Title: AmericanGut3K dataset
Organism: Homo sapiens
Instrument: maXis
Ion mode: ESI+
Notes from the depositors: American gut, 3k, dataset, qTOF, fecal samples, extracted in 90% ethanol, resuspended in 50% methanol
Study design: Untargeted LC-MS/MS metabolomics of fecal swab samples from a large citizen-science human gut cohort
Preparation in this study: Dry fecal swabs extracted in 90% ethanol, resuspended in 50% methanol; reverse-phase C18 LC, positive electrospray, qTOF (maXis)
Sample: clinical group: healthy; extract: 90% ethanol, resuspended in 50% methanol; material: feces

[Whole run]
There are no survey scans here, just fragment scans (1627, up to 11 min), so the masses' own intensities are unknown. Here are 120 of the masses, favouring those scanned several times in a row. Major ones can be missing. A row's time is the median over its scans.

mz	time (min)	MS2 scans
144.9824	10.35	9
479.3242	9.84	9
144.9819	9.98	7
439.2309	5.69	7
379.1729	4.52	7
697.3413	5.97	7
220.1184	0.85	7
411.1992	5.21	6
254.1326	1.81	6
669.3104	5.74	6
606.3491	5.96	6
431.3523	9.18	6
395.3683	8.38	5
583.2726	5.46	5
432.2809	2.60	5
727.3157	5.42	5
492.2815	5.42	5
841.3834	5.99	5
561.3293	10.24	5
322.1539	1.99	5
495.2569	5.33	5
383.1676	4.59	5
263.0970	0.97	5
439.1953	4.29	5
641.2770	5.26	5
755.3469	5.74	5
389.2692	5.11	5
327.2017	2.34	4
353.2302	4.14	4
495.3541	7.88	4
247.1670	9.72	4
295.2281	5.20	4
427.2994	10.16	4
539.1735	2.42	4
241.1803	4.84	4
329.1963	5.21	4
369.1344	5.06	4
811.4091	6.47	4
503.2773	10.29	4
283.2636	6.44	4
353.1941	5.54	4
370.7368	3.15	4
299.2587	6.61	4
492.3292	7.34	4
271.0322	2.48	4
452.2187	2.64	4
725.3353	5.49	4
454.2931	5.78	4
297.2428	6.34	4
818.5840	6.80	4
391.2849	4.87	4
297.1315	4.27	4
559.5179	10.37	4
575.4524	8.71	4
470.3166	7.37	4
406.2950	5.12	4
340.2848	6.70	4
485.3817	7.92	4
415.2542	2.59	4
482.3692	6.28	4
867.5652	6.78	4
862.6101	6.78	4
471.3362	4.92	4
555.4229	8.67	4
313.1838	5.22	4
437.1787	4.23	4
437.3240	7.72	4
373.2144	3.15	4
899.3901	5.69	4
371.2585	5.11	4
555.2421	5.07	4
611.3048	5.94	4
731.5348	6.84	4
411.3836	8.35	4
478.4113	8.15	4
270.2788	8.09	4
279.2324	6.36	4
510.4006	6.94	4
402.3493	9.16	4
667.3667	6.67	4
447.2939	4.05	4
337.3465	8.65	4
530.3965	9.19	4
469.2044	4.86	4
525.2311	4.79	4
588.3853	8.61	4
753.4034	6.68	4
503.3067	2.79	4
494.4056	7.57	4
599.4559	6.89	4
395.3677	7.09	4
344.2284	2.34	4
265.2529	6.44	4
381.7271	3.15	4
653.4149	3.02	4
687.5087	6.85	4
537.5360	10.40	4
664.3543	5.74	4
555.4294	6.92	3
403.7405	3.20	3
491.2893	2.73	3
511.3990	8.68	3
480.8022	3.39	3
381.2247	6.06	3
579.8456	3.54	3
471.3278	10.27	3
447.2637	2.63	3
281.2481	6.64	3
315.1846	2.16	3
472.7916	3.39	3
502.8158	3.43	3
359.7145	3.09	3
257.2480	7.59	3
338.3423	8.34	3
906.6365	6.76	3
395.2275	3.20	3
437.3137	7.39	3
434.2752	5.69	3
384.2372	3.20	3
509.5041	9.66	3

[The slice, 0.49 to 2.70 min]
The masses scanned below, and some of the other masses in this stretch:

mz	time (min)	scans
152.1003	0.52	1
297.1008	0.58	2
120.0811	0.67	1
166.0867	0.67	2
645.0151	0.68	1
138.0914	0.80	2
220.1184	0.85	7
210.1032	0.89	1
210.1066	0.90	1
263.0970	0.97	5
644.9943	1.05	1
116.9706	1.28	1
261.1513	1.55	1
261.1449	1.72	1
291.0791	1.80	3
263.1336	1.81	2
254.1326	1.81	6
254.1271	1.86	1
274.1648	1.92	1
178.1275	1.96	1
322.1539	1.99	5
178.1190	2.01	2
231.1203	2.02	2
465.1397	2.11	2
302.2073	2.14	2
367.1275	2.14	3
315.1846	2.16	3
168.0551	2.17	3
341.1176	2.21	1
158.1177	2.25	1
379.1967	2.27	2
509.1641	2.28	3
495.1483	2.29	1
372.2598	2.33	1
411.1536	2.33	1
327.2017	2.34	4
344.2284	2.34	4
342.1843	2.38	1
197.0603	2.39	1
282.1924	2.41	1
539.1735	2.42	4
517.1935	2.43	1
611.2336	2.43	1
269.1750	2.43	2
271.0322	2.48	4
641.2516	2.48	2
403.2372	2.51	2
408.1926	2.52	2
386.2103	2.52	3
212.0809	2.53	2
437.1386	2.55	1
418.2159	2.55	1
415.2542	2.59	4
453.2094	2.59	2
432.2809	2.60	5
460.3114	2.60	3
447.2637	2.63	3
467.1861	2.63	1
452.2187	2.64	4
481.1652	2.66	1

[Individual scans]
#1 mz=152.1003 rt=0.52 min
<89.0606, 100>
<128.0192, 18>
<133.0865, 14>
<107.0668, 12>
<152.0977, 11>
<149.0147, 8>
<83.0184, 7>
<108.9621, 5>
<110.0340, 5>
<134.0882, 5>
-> No annotation.

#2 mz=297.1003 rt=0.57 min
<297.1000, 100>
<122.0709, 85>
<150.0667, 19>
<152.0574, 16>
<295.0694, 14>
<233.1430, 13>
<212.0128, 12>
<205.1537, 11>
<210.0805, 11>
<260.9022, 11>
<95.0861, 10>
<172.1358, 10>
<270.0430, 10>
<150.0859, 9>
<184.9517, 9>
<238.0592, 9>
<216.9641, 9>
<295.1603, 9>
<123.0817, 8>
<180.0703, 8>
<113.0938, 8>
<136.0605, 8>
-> Ion formula C12H17N4O3S+; adduct and structure open. This scan alone may not settle the call. (p = 0.93).
Annotated peaks: 297.1000 C12H17N4O3S+ (precursor); 212.0128 C7H6N3O3S+; 210.0805 C10H14N2OS+•; 152.0574 C7H8N2O2+•; 150.0667 C7H8N3O+; 122.0709 C6H8N3+; 95.0861 C7H11+

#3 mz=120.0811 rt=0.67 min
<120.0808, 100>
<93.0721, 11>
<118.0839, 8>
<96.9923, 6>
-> Ion formula probably C8H10N+. This scan alone may not settle the call.

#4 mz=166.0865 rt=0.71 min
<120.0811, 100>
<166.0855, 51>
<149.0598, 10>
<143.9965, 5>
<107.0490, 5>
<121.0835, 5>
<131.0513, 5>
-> [M+H]+ of C9H11NO2, probably Phenylalanine, NC(Cc1ccccc1)C(=O)O. (p = 0.84). Class: Carboxylic acids and derivatives. This scan alone may not settle the call.
Annotated peaks: 166.0855 C9H12NO2+ (precursor); 149.0598 C9H9O2+; 120.0811 C8H10N+ phenylalanine immonium; 107.0490 C7H7O+
Chance of each structure for C9H11NO2 [M+H]+: 84% Phenylalanine, NC(Cc1ccccc1)C(=O)O; 16% something else

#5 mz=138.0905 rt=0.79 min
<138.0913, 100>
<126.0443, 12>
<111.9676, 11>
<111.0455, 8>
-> Ion formula probably C8H12NO+. This scan alone may not settle the call.

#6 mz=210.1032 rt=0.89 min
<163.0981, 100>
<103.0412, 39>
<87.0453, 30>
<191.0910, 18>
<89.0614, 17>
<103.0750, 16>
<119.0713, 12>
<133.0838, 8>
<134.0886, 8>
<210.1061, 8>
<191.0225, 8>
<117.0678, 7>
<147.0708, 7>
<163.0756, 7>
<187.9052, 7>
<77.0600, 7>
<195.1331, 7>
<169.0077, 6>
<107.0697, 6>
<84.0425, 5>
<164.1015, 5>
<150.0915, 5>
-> Not annotated.

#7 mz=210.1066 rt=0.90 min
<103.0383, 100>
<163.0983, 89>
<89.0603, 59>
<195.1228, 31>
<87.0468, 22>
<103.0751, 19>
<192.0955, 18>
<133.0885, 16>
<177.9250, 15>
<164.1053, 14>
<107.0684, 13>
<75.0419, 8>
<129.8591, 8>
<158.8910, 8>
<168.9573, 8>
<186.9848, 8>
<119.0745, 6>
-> Neutral losses: H2O to 192.0955. Small ions: 103.0383 C4H7O3+.

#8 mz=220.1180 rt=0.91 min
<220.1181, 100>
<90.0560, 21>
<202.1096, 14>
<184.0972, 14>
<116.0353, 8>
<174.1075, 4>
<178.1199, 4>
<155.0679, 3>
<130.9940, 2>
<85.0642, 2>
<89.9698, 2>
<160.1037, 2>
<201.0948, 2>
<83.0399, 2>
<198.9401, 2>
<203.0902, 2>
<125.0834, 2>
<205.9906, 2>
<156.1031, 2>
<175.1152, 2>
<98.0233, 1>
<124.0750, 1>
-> Ion formula C9H18NO5+; adduct and structure open. This scan alone may not settle the call.

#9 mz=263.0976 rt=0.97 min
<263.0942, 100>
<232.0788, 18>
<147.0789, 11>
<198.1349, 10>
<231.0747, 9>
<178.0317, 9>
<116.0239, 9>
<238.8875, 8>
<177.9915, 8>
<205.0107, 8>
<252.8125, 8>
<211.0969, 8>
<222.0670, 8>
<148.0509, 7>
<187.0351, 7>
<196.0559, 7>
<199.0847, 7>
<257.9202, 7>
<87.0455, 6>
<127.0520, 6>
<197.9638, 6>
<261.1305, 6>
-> Ion formula probably C12H15N4OS+. This scan alone may not settle the call.

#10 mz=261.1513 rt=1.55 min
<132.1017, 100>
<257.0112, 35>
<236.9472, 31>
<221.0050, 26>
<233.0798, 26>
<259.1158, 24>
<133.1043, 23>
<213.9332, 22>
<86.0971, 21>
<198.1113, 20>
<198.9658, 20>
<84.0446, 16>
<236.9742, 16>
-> No confident match or formula.

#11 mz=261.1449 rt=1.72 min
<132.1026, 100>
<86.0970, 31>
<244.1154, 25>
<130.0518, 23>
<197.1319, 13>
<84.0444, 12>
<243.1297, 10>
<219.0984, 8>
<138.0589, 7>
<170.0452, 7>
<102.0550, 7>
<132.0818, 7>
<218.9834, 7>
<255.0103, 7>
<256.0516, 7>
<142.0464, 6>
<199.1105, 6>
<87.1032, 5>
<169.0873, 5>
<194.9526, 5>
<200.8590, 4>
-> Tentatively gamma-Glutamylleucine, CC(C)CC(NC(=O)CCC(N)C(=O)O)C(=O)O or a related isomer (C11H20N2O5, [M+H]+). (p = 0.57). Class: Carboxylic acids and derivatives. This scan alone may not settle the call.
Annotated peaks: 219.0984 C8H15N2O5+; 132.1026 C6H14NO2+; 130.0518 C8H6N2+•; 102.0550 C4H8NO2+; 86.0970 C5H12N+; 84.0444 C4H6NO+

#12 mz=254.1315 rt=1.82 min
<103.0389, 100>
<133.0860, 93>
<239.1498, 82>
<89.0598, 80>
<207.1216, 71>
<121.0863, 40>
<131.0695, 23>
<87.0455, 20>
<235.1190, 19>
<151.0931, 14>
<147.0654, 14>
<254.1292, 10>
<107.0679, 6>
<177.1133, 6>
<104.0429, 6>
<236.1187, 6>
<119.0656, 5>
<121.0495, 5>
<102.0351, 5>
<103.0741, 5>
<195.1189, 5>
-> No confident match or formula.

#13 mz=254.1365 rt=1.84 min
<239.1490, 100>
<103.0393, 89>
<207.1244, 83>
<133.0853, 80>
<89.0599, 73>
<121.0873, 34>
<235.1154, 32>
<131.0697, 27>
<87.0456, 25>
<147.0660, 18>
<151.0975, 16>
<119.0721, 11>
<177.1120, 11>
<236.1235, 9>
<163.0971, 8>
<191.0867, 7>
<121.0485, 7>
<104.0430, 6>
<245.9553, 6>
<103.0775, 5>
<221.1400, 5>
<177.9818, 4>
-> Ion formula probably C11H21NNaO4+. Another ion of the same compound would help confirm this. (p = 0.61).
Annotated peaks: 163.0971 C7H15O4+; 131.0697 C6H11O3+; 121.0873 C8H11N+•; 121.0485 C4H9O4+; 119.0721 C8H9N+•; 103.0393 C4H7O3+; 89.0599 C4H9O2+

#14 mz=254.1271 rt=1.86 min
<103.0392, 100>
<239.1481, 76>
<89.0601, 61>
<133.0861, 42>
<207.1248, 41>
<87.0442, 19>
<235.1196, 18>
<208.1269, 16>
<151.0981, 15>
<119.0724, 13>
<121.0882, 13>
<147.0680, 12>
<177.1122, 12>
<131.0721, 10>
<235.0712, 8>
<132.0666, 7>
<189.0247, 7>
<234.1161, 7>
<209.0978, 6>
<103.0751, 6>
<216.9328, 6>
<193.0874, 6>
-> Small ions: 103.0392 C4H7O3+, 89.0601 C4H9O2+, 87.0442 C4H7O2+.

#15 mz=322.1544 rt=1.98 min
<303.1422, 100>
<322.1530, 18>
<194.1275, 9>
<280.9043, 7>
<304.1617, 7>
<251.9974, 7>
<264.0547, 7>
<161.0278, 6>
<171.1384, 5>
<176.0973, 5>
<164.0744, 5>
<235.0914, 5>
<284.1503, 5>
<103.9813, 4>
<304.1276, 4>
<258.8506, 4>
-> Ion formula probably C19H20N3O2+. This scan alone may not settle the call.

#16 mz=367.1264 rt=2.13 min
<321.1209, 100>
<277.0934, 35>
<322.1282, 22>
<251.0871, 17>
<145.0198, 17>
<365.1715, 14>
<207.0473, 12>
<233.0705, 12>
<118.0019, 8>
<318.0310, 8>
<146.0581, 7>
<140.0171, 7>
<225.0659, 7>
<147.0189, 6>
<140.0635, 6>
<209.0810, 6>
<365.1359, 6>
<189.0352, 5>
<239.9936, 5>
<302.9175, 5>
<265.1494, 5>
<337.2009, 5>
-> Ion formula probably C18H18F3N2O3+. (p = 0.61).
Annotated peaks: 322.1282 C17H17F3N2O+•; 321.1209 C17H16F3N2O+; 277.0934 C15H12F3N2+; 207.0473 C11H7F2NO+•

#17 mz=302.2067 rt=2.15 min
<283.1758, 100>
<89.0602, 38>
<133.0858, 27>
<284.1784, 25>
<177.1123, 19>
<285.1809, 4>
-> Probably not a sample metabolite as such: magnesium adduct ion, MgC16H31O2Na+. (p = 0.53)

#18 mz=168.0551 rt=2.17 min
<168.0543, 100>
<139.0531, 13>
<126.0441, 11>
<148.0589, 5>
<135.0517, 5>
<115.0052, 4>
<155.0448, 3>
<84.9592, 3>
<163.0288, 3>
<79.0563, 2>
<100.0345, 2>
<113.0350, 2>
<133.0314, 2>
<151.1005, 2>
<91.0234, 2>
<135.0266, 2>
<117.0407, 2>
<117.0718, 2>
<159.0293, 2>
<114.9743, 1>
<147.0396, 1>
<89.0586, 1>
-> Neutral losses: C2H2O to 126.0441. Small ions: 89.0586 C4H9O2+.

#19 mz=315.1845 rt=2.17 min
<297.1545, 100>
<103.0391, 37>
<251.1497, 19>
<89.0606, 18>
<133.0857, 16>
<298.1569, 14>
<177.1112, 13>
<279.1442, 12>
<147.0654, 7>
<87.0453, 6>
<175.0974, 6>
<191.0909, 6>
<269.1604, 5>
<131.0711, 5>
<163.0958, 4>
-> Probably not a sample metabolite as such: magnesium adduct ion, MgC15H31O3S+. (p = 0.50)

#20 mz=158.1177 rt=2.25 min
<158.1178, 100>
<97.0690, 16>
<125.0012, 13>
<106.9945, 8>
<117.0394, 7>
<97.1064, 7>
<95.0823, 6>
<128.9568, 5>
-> Ion formula probably C8H16NO2+. This scan alone may not settle the call.

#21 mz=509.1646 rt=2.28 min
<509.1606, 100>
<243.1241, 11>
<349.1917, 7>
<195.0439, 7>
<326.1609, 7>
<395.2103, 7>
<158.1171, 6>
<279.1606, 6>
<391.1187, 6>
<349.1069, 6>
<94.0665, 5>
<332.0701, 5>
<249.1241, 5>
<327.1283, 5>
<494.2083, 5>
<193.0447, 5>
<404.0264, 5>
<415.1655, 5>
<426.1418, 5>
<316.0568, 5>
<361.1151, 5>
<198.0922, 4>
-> Ion formula probably C22H30NaO12+. This scan alone may not settle the call.

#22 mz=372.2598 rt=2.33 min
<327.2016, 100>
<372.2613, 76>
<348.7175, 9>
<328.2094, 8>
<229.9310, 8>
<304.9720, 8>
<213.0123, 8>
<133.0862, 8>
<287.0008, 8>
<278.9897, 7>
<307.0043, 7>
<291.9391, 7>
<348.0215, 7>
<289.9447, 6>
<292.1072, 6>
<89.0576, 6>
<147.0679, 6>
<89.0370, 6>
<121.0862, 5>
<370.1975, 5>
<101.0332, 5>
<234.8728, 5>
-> Neutral losses: C2H7N to 327.2016. Small ions: 121.0862 C5H13O3+.

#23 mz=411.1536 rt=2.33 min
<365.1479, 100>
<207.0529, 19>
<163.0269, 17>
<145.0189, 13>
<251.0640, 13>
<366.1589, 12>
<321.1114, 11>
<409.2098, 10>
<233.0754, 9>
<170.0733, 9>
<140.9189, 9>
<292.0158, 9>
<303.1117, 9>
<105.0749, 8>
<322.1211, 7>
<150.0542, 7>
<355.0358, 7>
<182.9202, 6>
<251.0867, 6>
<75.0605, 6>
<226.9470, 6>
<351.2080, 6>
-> Likely formula C22H22N2O6 ([M+H]+, ion C22H23N2O6+). This scan alone may not settle the call. (p = 0.73).
Annotated peaks: 366.1589 C21H22N2O4+•; 365.1479 C21H21N2O4+; 321.1114 C20H17O4+; 303.1117 C19H15N2O2+; 233.0754 C8H13N2O6+; 207.0529 C10H9NO4+•; 163.0269 C8H5NO3+•; 150.0542 C8H8NO2+
Chance of each structure for C22H22N2O6 [M+H]+: 14% COc1cccc(C2NC(Cc3ccccc3)(C(=O)O)C3C(=O)N(C)C(=O)C23)c1O; 13% CCC1(C(=O)O)NC(c2cccc(OC)c2O)C2C(=O)N(c3ccccc3)C(=O)C21; 3% COc1cccc(C2NC(C)(C(=O)O)C3C(=O)N(Cc4ccccc4)C(=O)C23)c1O; 3% COc1ccc(C2NC(C)(C(=O)O)C3C(=O)N(Cc4ccccc4)C(=O)C23)c(O)c1; 67% something else

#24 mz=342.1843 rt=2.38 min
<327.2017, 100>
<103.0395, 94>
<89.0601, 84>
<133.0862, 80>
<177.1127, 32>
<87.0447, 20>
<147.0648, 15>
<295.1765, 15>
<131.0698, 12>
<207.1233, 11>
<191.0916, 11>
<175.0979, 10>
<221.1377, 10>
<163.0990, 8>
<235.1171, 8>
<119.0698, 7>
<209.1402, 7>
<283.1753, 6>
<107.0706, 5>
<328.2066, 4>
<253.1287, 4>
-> Probably not a sample metabolite as such: magnesium adduct ion, MgC18H28N3S+. (p = 0.64)

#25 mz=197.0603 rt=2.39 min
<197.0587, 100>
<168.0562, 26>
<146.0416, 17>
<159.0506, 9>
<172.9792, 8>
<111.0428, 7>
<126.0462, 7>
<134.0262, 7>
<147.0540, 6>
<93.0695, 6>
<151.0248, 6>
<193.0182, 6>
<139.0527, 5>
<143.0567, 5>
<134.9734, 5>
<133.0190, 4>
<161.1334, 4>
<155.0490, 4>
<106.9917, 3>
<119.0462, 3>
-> Neutral losses: C2H2O to 155.0490.

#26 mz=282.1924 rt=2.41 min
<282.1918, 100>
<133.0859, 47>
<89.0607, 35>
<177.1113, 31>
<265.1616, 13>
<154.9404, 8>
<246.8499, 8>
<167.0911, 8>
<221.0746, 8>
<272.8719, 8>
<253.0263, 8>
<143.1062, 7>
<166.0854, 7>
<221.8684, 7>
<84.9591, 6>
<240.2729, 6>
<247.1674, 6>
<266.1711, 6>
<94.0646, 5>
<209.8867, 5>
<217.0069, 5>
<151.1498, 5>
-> Ion formula probably C12H28NO6+. This scan alone may not settle the call.

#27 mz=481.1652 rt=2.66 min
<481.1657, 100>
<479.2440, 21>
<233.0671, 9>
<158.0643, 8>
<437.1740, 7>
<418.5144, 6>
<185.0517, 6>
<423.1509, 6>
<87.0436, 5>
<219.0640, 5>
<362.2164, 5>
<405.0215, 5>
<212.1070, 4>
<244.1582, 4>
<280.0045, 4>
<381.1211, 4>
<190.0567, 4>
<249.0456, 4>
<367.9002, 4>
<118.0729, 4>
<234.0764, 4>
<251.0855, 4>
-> Neutral losses: CO2 to 437.1740. Small ions: 87.0436 C4H7O2+.

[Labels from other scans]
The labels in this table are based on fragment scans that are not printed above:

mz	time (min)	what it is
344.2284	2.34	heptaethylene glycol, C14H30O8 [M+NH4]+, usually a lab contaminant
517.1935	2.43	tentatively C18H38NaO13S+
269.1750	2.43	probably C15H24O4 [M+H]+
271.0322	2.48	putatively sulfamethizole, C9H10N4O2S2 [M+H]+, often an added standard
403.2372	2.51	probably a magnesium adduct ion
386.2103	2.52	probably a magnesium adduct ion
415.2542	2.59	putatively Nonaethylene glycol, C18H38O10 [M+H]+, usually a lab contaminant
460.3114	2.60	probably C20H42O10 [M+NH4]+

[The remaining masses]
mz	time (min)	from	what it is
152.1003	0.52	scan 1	no label
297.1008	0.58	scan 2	probably C12H17N4O3S+
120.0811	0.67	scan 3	tentatively C8H10N+
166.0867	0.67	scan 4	likely Phenylalanine, C9H11NO2 [M+H]+
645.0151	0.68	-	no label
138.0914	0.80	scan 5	tentatively C8H12NO+
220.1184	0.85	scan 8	probably C9H18NO5+
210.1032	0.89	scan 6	no label
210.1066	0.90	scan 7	no label
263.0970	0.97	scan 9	tentatively C12H15N4OS+
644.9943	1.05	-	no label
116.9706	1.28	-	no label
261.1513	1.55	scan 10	no label
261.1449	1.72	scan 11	tentatively gamma-Glutamylleucine or an isomer, C11H20N2O5 [M+H]+
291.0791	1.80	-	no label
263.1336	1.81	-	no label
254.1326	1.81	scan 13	tentatively C11H21NNaO4+
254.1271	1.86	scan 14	no label
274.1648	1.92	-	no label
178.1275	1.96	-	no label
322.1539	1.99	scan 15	tentatively C19H20N3O2+
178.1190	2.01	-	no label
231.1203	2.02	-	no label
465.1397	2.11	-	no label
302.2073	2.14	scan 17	probably a magnesium adduct ion
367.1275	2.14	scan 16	tentatively C18H18F3N2O3+
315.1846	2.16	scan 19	probably a magnesium adduct ion
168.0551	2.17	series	likely an ethoxylated polymer, one of a series 44.026 Da apart in neutral mass
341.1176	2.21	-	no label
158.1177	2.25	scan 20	tentatively C8H16NO2+
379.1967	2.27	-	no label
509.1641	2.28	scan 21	tentatively C22H30NaO12+
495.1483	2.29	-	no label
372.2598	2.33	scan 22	no label
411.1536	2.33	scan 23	probably C22H22N2O6 [M+H]+
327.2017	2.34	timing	probably [M+H]+ of the molecule that gives 344.2284 (heptaethylene glycol), usually a lab contaminant
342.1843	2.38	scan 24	probably a magnesium adduct ion
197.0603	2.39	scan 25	no label
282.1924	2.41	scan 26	tentatively C12H28NO6+
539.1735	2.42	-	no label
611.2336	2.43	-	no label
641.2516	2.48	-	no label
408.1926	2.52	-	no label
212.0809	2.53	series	likely an ethoxylated polymer, one of a series 44.026 Da apart in neutral mass
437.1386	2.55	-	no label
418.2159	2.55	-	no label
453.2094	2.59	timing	probably [M+K]+ of the molecule that gives 415.2542 (putatively Nonaethylene glycol), usually a lab contaminant
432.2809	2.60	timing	probably [M+NH4]+ of the molecule that gives 415.2542 (putatively Nonaethylene glycol), usually a lab contaminant
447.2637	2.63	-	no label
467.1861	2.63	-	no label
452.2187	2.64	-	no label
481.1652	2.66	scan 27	no label

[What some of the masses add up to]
- At 2.34 min, 2 masses probably come from one molecule, heptaethylene glycol (C14H30O8), usually a lab contaminant: 344.2284 [M+NH4]+ and 327.2017 [M+H]+.
- At 2.59 min, 3 masses probably come from one molecule, putatively Nonaethylene glycol (C18H38O10), usually a lab contaminant: 415.2542 [M+H]+, 432.2809 [M+NH4]+ and 453.2094 [M+K]+.